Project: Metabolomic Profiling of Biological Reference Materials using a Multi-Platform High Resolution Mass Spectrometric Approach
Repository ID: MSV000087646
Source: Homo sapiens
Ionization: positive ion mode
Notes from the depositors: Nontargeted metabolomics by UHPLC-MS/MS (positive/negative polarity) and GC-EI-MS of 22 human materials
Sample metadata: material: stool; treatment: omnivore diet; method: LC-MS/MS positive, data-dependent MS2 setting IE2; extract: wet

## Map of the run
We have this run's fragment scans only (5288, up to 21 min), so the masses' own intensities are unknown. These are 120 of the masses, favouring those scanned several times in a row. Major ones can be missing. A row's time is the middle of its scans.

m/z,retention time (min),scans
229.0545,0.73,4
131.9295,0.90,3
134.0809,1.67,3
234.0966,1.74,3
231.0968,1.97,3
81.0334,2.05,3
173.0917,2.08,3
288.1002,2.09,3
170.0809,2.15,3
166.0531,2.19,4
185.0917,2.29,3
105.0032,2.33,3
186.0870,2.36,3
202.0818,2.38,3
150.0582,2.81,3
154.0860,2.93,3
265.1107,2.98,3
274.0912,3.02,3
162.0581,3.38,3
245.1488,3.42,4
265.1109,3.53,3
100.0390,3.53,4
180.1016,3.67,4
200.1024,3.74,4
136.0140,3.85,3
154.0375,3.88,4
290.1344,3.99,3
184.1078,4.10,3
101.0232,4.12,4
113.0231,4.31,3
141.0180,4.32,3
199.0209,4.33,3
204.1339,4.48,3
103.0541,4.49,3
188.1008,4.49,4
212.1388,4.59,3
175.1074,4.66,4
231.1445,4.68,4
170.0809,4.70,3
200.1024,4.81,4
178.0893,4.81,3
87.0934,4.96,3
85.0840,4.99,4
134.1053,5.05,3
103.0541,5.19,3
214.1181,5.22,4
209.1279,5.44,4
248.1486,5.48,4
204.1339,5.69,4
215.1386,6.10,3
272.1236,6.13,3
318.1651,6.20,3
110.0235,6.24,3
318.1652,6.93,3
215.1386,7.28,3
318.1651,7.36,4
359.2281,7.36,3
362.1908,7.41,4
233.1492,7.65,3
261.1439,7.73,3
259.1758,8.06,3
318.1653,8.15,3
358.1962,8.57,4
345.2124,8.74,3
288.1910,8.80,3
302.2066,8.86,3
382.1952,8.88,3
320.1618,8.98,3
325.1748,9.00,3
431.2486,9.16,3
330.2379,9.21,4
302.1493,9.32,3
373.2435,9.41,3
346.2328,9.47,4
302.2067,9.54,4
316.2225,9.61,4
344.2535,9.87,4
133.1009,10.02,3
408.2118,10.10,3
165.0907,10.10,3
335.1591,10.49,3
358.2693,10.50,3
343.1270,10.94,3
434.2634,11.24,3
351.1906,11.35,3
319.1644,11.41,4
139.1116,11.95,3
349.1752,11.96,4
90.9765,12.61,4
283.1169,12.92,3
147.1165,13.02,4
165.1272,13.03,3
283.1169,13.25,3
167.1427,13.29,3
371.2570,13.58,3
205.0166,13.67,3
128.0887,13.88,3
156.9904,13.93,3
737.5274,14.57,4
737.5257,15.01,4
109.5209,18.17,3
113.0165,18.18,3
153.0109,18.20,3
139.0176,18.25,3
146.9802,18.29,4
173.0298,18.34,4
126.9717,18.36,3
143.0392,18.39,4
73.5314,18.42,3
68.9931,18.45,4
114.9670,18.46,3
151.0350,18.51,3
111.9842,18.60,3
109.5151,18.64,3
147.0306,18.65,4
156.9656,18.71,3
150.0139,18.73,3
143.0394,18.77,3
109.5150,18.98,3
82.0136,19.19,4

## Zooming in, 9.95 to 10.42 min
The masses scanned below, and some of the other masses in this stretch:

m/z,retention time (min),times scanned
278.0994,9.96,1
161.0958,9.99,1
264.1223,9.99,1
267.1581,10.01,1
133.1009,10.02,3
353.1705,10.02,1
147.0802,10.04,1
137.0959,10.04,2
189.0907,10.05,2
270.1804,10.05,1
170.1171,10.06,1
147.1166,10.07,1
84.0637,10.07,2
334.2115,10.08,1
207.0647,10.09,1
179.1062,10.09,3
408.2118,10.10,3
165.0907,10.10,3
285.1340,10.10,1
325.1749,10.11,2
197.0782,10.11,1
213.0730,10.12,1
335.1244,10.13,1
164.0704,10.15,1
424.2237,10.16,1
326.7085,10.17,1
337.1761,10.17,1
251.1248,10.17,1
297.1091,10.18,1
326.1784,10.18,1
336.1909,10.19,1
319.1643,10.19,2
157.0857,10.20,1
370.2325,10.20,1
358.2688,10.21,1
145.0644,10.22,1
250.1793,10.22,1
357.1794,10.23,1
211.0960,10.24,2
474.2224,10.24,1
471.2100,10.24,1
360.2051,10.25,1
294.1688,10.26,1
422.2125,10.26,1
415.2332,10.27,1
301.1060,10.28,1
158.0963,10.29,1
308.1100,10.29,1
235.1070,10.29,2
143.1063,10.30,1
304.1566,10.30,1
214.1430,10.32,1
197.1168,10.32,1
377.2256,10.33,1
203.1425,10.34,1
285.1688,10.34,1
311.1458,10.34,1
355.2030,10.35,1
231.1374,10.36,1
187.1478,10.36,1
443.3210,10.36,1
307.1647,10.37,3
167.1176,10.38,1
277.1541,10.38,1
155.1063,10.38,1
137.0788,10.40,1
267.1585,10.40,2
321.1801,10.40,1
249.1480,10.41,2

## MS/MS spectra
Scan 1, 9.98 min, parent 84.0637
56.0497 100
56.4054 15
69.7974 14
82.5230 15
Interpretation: Ion C4H7N2+, likely [M+H]+ of C4H6N2; structure open. The selected precursor is its M+1 isotope peak. Confidence 0.90.

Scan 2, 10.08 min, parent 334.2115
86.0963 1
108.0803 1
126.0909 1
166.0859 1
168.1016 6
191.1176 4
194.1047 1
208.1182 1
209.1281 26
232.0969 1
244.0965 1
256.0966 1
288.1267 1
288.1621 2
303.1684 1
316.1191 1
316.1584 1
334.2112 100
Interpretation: Candidate ion formulas, none certain: C18H28N3O3+, score 0.31. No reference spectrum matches.

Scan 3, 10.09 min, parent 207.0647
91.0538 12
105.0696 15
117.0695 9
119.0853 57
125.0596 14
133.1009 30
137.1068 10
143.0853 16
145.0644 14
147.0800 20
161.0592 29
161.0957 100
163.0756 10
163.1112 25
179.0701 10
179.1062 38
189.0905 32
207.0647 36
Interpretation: Neutral losses: CO to 179.0701, CO2 to 163.0756, CH2O2 to 161.0592. Ion formula probably C11H11O4+.

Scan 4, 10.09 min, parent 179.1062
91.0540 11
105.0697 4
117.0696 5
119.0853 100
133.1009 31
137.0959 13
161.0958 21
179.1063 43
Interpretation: Fragments: 161.0958 C11H13O+, 137.0959 C9H13O+, 133.1009 C10H13+, 119.0853 C9H11+. Composition C11H15O2+; not identified further. Confidence 1.00.

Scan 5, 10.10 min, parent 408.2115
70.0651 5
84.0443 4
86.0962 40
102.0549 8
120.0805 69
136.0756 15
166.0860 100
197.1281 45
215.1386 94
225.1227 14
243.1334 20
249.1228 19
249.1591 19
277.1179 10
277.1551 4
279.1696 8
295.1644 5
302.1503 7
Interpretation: Assigned ions: 215.1386 C10H19N2O3+, 197.1281 C10H17N2O2+, 166.0860 C9H12NO2+, 120.0805 C8H10N+. [M+H]+ of C20H29N3O6; a weak lead is Glu-Ile-Phe, CCC(C)C(NC(=O)C(N)CCC(=O)O)C(=O)NC(Cc1ccccc1)C(=O)O or something close to it. Confidence 0.53. Class: Polypeptides.

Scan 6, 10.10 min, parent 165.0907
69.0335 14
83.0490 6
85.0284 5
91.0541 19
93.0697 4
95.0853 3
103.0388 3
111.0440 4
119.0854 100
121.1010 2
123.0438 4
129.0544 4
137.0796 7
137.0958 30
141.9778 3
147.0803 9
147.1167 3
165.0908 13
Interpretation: Composition C10H13O2+; not identified further. Possibly formed in the source. Confidence 1.00.

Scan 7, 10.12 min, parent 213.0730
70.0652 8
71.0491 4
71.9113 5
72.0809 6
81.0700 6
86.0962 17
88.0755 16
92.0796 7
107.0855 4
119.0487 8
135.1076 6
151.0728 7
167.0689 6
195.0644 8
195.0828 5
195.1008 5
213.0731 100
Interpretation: By mass alone: 81.0700 C6H9+, 71.0491 C4H7O+, 70.0652 C4H8N+. No confident formula. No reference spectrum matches.

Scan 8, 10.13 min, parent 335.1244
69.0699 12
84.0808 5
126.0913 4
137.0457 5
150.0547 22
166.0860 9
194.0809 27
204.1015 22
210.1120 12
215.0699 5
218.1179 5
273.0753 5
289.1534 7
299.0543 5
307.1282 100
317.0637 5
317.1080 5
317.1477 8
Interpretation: Fragments: 150.0547 C8H8NO2+, 137.0457 C5H5N4O+, 69.0699 C5H9+. Ion formula probably C17H15N6O2+.

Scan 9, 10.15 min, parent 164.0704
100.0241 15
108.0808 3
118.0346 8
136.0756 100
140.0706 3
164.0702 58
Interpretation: Composition C9H10NO2+; not identified further. Confidence 1.00.

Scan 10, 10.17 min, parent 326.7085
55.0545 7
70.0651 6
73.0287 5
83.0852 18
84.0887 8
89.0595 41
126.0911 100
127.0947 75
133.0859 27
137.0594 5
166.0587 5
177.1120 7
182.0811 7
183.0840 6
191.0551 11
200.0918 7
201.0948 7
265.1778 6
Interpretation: By mass alone: 126.0911 C7H12NO+, 89.0595 C4H9O2+, 83.0852 C6H11+, 70.0651 C4H8N+, 55.0545 C4H7+. No confident formula. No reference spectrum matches.

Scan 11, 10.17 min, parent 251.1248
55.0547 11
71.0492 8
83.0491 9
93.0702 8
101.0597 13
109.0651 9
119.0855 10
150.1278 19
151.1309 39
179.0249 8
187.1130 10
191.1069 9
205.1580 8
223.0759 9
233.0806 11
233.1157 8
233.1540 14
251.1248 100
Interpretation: By mass alone: 109.0651 C7H9O+, 101.0597 C5H9O2+, 83.0491 C5H7O+, 71.0492 C4H7O+, 55.0547 C4H7+. No confident formula. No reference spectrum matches.

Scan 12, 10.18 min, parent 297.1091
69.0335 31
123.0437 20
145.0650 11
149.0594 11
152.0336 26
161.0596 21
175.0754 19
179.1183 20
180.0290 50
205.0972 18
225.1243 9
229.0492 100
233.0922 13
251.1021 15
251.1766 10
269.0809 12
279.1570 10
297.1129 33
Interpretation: Neutral losses: CH2O2 + H2O to 233.0922. By mass alone: 152.0336 C7H6NO3+, 123.0437 C7H7O2+, 69.0335 C4H5O+. No confident formula. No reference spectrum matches.

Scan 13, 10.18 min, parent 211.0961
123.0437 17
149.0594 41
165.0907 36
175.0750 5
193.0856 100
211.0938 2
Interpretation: Peaks explained: 193.0856 C11H13O3+, 165.0907 C10H13O2+, 149.0594 C9H9O2+. Ion C11H15O4+, likely [M+H]+ of C11H14O4; structure open. Confidence 1.00.
Structure candidates for C11H14O4 [M+H]+, most likely first: O=C(O)CCCCc1cc(O)cc(O)c1, p=42%; 5-34DiHydroxyPhenylValeric acid, O=C(O)CCCCc1ccc(O)c(O)c1, p=8%; something else, p=50%

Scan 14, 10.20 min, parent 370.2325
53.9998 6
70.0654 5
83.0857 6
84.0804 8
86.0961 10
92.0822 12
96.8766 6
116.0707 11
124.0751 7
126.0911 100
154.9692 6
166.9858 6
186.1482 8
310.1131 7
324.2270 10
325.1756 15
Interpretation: Neutral losses: C2H7N to 325.1756. Ion formula probably C18H32N3O5+. Confidence 0.71.

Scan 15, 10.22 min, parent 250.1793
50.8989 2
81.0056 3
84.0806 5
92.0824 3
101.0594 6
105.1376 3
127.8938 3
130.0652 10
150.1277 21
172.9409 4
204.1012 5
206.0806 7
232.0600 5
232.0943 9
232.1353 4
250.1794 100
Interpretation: Peaks explained: 150.1277 C10H16N+, 130.0652 C9H8N+. Ion formula probably C15H24NO2+.

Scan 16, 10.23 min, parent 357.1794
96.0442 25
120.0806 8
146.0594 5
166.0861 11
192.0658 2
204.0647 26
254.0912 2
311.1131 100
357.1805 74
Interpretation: By mass alone: 166.0861 C9H12NO2+, 120.0806 C8H10N+, 96.0442 C5H6NO+. No confident formula. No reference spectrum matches.

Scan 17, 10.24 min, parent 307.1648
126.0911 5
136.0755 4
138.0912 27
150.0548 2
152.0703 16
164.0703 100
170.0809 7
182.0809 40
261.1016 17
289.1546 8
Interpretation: Composition C16H23N2O4+; not identified further. Confidence 0.99.

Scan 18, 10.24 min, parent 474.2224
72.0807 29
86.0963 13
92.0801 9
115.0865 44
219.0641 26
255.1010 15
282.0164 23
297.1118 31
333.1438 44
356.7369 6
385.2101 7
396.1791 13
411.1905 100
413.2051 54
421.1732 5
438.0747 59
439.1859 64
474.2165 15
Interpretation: Neutral losses: H2O + NH3 to 439.1859. By mass alone: 115.0865 C5H11N2O+, 86.0963 C5H12N+, 72.0807 C4H10N+. No confident formula. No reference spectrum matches.

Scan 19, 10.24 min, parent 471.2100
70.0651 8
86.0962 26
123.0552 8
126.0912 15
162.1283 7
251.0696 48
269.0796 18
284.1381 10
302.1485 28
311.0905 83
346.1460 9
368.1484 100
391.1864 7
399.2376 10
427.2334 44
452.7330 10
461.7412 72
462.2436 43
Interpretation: By mass alone: 126.0912 C7H12NO+, 123.0552 C6H7N2O+, 86.0962 C5H12N+, 70.0651 C4H8N+. No confident formula. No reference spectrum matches.

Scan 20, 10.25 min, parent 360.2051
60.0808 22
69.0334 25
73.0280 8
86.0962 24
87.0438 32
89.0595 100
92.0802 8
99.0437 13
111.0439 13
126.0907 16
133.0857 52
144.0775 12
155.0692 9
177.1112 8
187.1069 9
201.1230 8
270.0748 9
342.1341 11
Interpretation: By mass alone: 133.0857 C6H13O3+, 89.0595 C4H9O2+, 87.0438 C4H7O2+, 86.0962 C5H12N+, 69.0334 C4H5O+. No confident formula. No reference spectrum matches.

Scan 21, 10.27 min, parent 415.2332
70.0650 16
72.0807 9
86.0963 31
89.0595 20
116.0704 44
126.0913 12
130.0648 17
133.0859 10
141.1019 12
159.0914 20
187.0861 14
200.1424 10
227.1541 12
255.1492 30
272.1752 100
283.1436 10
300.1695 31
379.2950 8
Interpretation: Assigned ions: 300.1695 C17H22N3O2+, 272.1752 C16H22N3O+, 116.0704 C5H10NO2+, 86.0963 C5H12N+. Ion C22H31N4O4+, likely [M+H]+ of C22H30N4O4; structure open. Confidence 0.81. Class: Carboxylic acids and derivatives.
Structure candidates for C22H30N4O4 [M+H]+, most likely first: CCC(C)C(NC(=O)C(N)Cc1c[nH]c2ccccc12)C(=O)N1CCCC1C(=O)O, p=18%; CC(C)CC(N)C(=O)NC(Cc1c[nH]c2ccccc12)C(=O)N1CCCC1C(=O)O, p=17%; CCC(C)C(N)C(=O)NC(Cc1c[nH]c2ccccc12)C(=O)N1CCCC1C(=O)O, p=15%; CC(C)CC(NC(=O)C(N)Cc1c[nH]c2ccccc12)C(=O)N1CCCC1C(=O)O, p=15%; something else, p=35%

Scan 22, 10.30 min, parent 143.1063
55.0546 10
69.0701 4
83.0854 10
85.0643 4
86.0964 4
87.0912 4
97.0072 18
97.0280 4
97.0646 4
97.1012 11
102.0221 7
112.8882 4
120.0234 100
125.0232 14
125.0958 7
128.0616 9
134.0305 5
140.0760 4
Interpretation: Neutral losses: CH2O2 to 97.1012. Assigned ions: 125.0958 C8H13O+, 97.1012 C7H13+, 97.0646 C6H9O+, 83.0854 C6H11+, 69.0701 C5H9+, 55.0546 C4H7+. Ion C8H15O2+, likely [M+H]+ of C8H14O2; structure open.

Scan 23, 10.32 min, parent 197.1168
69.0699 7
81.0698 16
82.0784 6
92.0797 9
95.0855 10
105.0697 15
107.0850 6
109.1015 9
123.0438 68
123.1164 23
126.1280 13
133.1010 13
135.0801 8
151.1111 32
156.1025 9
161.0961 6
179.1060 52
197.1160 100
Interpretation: Neutral losses: H2O to 179.1060, CH2O2 to 151.1111, CH2O2 + H2O to 133.1010, C2H2O3 to 123.1164. Peaks explained: 179.1060 C11H15O2+, 151.1111 C10H15O+, 123.1164 C9H15+, 123.0438 C7H7O2+, 105.0697 C8H9+, 81.0698 C6H9+. Tentatively Loliolide, CC1(C)CC(O)CC2(C)OC(=O)C=C12 (C11H16O3, [M+H]+). Confidence 0.50. Class: Benzofurans.
Structure candidates for C11H16O3 [M+H]+, most likely first: Loliolide, CC1(C)CC(O)CC2(C)OC(=O)C=C12, p=50%; something else, p=50%

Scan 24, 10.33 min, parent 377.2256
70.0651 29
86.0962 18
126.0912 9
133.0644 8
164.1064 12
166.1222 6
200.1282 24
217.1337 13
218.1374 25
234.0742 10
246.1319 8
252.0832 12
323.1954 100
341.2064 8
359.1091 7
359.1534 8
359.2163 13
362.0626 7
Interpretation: Neutral losses: H2O to 359.2163. By mass alone: 166.1222 C10H16NO+, 164.1064 C10H14NO+, 126.0912 C7H12NO+, 86.0962 C5H12N+, 70.0651 C4H8N+. No confident formula. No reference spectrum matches.

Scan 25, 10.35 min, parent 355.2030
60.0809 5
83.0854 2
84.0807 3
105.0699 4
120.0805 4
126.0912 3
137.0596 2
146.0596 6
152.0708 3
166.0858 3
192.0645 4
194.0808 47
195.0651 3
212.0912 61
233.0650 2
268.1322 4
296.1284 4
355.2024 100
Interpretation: By mass alone: 126.0912 C7H12NO+, 120.0805 C8H10N+, 105.0699 C8H9+, 60.0809 C3H10N+. No confident formula. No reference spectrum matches.

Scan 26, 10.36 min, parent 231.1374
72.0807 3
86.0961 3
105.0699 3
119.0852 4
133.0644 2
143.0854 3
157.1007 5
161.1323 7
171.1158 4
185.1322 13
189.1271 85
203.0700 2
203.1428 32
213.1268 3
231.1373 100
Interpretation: Peaks explained: 203.1428 C14H19O+, 189.1271 C13H17O+, 185.1322 C14H17+. Composition C15H19O2+; not identified further. Confidence 1.00.

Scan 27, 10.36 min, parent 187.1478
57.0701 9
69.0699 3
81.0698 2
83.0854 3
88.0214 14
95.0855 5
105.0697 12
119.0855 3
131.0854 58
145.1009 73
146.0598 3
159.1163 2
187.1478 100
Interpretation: Composition C14H19+; not identified further. Confidence 1.00.

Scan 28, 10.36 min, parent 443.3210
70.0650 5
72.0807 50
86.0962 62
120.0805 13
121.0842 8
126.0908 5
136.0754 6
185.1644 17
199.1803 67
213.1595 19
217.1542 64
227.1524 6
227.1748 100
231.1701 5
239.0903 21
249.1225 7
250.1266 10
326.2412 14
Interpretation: Ion C22H43N4O5+, likely [M+H]+ of C22H42N4O5; structure open. Confidence 0.94. Class: Polypeptides.

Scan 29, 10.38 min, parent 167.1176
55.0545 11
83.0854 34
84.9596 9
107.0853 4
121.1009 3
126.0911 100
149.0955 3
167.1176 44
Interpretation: Assigned ions: 126.0911 C7H12NO+, 83.0854 C6H11+, 55.0545 C4H7+. Composition C9H15N2O+; not identified further. Confidence 1.00.

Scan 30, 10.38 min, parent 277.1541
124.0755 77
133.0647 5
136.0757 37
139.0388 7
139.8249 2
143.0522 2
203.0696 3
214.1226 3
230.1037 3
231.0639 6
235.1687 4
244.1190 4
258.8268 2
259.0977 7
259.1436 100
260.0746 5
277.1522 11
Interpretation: Peaks explained: 259.1436 C15H19N2O2+, 139.0388 C7H7O3+, 136.0757 C8H10NO+, 124.0755 C7H10NO+. Ion C15H21N2O3+, likely [M+H]+ of C15H20N2O3; structure open. Confidence 0.71.

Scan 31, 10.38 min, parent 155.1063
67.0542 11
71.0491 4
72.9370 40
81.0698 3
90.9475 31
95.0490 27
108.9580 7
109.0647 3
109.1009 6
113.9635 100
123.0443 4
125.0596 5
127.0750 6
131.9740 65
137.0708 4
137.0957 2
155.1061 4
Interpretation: Assigned ions: 127.0750 C7H11O2+, 95.0490 C6H7O+, 67.0542 C5H7+. Ion C9H15O2+, likely [M+H]+ of C9H14O2; structure open. Much of the strong signal is not assigned to this ion.

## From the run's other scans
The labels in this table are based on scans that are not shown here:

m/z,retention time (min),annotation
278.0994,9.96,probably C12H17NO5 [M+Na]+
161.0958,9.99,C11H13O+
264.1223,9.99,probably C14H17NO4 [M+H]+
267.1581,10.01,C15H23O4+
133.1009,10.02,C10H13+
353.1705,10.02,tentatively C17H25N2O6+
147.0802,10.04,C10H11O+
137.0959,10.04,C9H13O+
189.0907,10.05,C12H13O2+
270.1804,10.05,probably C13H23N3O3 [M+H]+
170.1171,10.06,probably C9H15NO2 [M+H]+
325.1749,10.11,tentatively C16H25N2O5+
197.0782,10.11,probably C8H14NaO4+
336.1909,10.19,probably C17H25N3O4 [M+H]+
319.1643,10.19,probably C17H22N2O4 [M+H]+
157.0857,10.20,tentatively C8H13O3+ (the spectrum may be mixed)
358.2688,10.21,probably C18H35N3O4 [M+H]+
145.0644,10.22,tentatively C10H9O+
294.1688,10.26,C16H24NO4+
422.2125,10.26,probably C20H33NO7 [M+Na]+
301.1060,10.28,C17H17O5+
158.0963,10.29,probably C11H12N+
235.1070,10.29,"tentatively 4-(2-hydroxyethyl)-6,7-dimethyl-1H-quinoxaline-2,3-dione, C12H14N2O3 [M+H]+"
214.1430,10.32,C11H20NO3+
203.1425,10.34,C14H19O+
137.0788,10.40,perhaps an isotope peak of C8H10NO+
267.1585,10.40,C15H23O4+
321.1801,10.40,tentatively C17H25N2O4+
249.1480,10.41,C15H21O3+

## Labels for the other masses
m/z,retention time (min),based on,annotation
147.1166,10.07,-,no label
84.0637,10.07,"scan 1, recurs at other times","perhaps an isotope peak of C4H7N2+ (perhaps background, or a peak's tail)"
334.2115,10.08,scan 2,no label
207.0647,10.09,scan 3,tentatively C11H11O4+
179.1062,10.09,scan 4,C11H15O2+
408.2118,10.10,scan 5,"tentatively Glu-Ile-Phe or an isomer, C20H29N3O6 [M+H]+"
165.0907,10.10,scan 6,C10H13O2+
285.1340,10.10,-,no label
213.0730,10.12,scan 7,no label
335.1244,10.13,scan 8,tentatively C17H15N6O2+
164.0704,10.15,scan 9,C9H10NO2+
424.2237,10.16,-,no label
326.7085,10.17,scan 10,no label
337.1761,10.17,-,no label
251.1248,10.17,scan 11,no label
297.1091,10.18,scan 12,no label
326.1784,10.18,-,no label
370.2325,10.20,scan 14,tentatively C18H32N3O5+
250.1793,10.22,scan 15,tentatively C15H24NO2+
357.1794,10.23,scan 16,no label
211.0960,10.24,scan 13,probably C11H14O4 [M+H]+
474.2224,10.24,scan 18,no label
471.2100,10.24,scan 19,no label
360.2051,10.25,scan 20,no label
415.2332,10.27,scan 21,probably C22H30N4O4 [M+H]+
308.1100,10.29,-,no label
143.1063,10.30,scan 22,probably C8H14O2 [M+H]+
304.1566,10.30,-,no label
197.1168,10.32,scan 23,"tentatively Loliolide, C11H16O3 [M+H]+"
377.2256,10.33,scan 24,no label
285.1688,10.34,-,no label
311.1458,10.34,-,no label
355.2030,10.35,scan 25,no label
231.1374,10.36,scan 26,C15H19O2+
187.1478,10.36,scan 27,C14H19+
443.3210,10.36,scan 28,probably C22H42N4O5 [M+H]+
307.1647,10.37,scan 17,C16H23N2O4+
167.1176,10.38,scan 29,C9H15N2O+
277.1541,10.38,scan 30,probably C15H20N2O3 [M+H]+
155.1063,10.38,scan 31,probably C9H14O2 [M+H]+ (the spectrum may be mixed)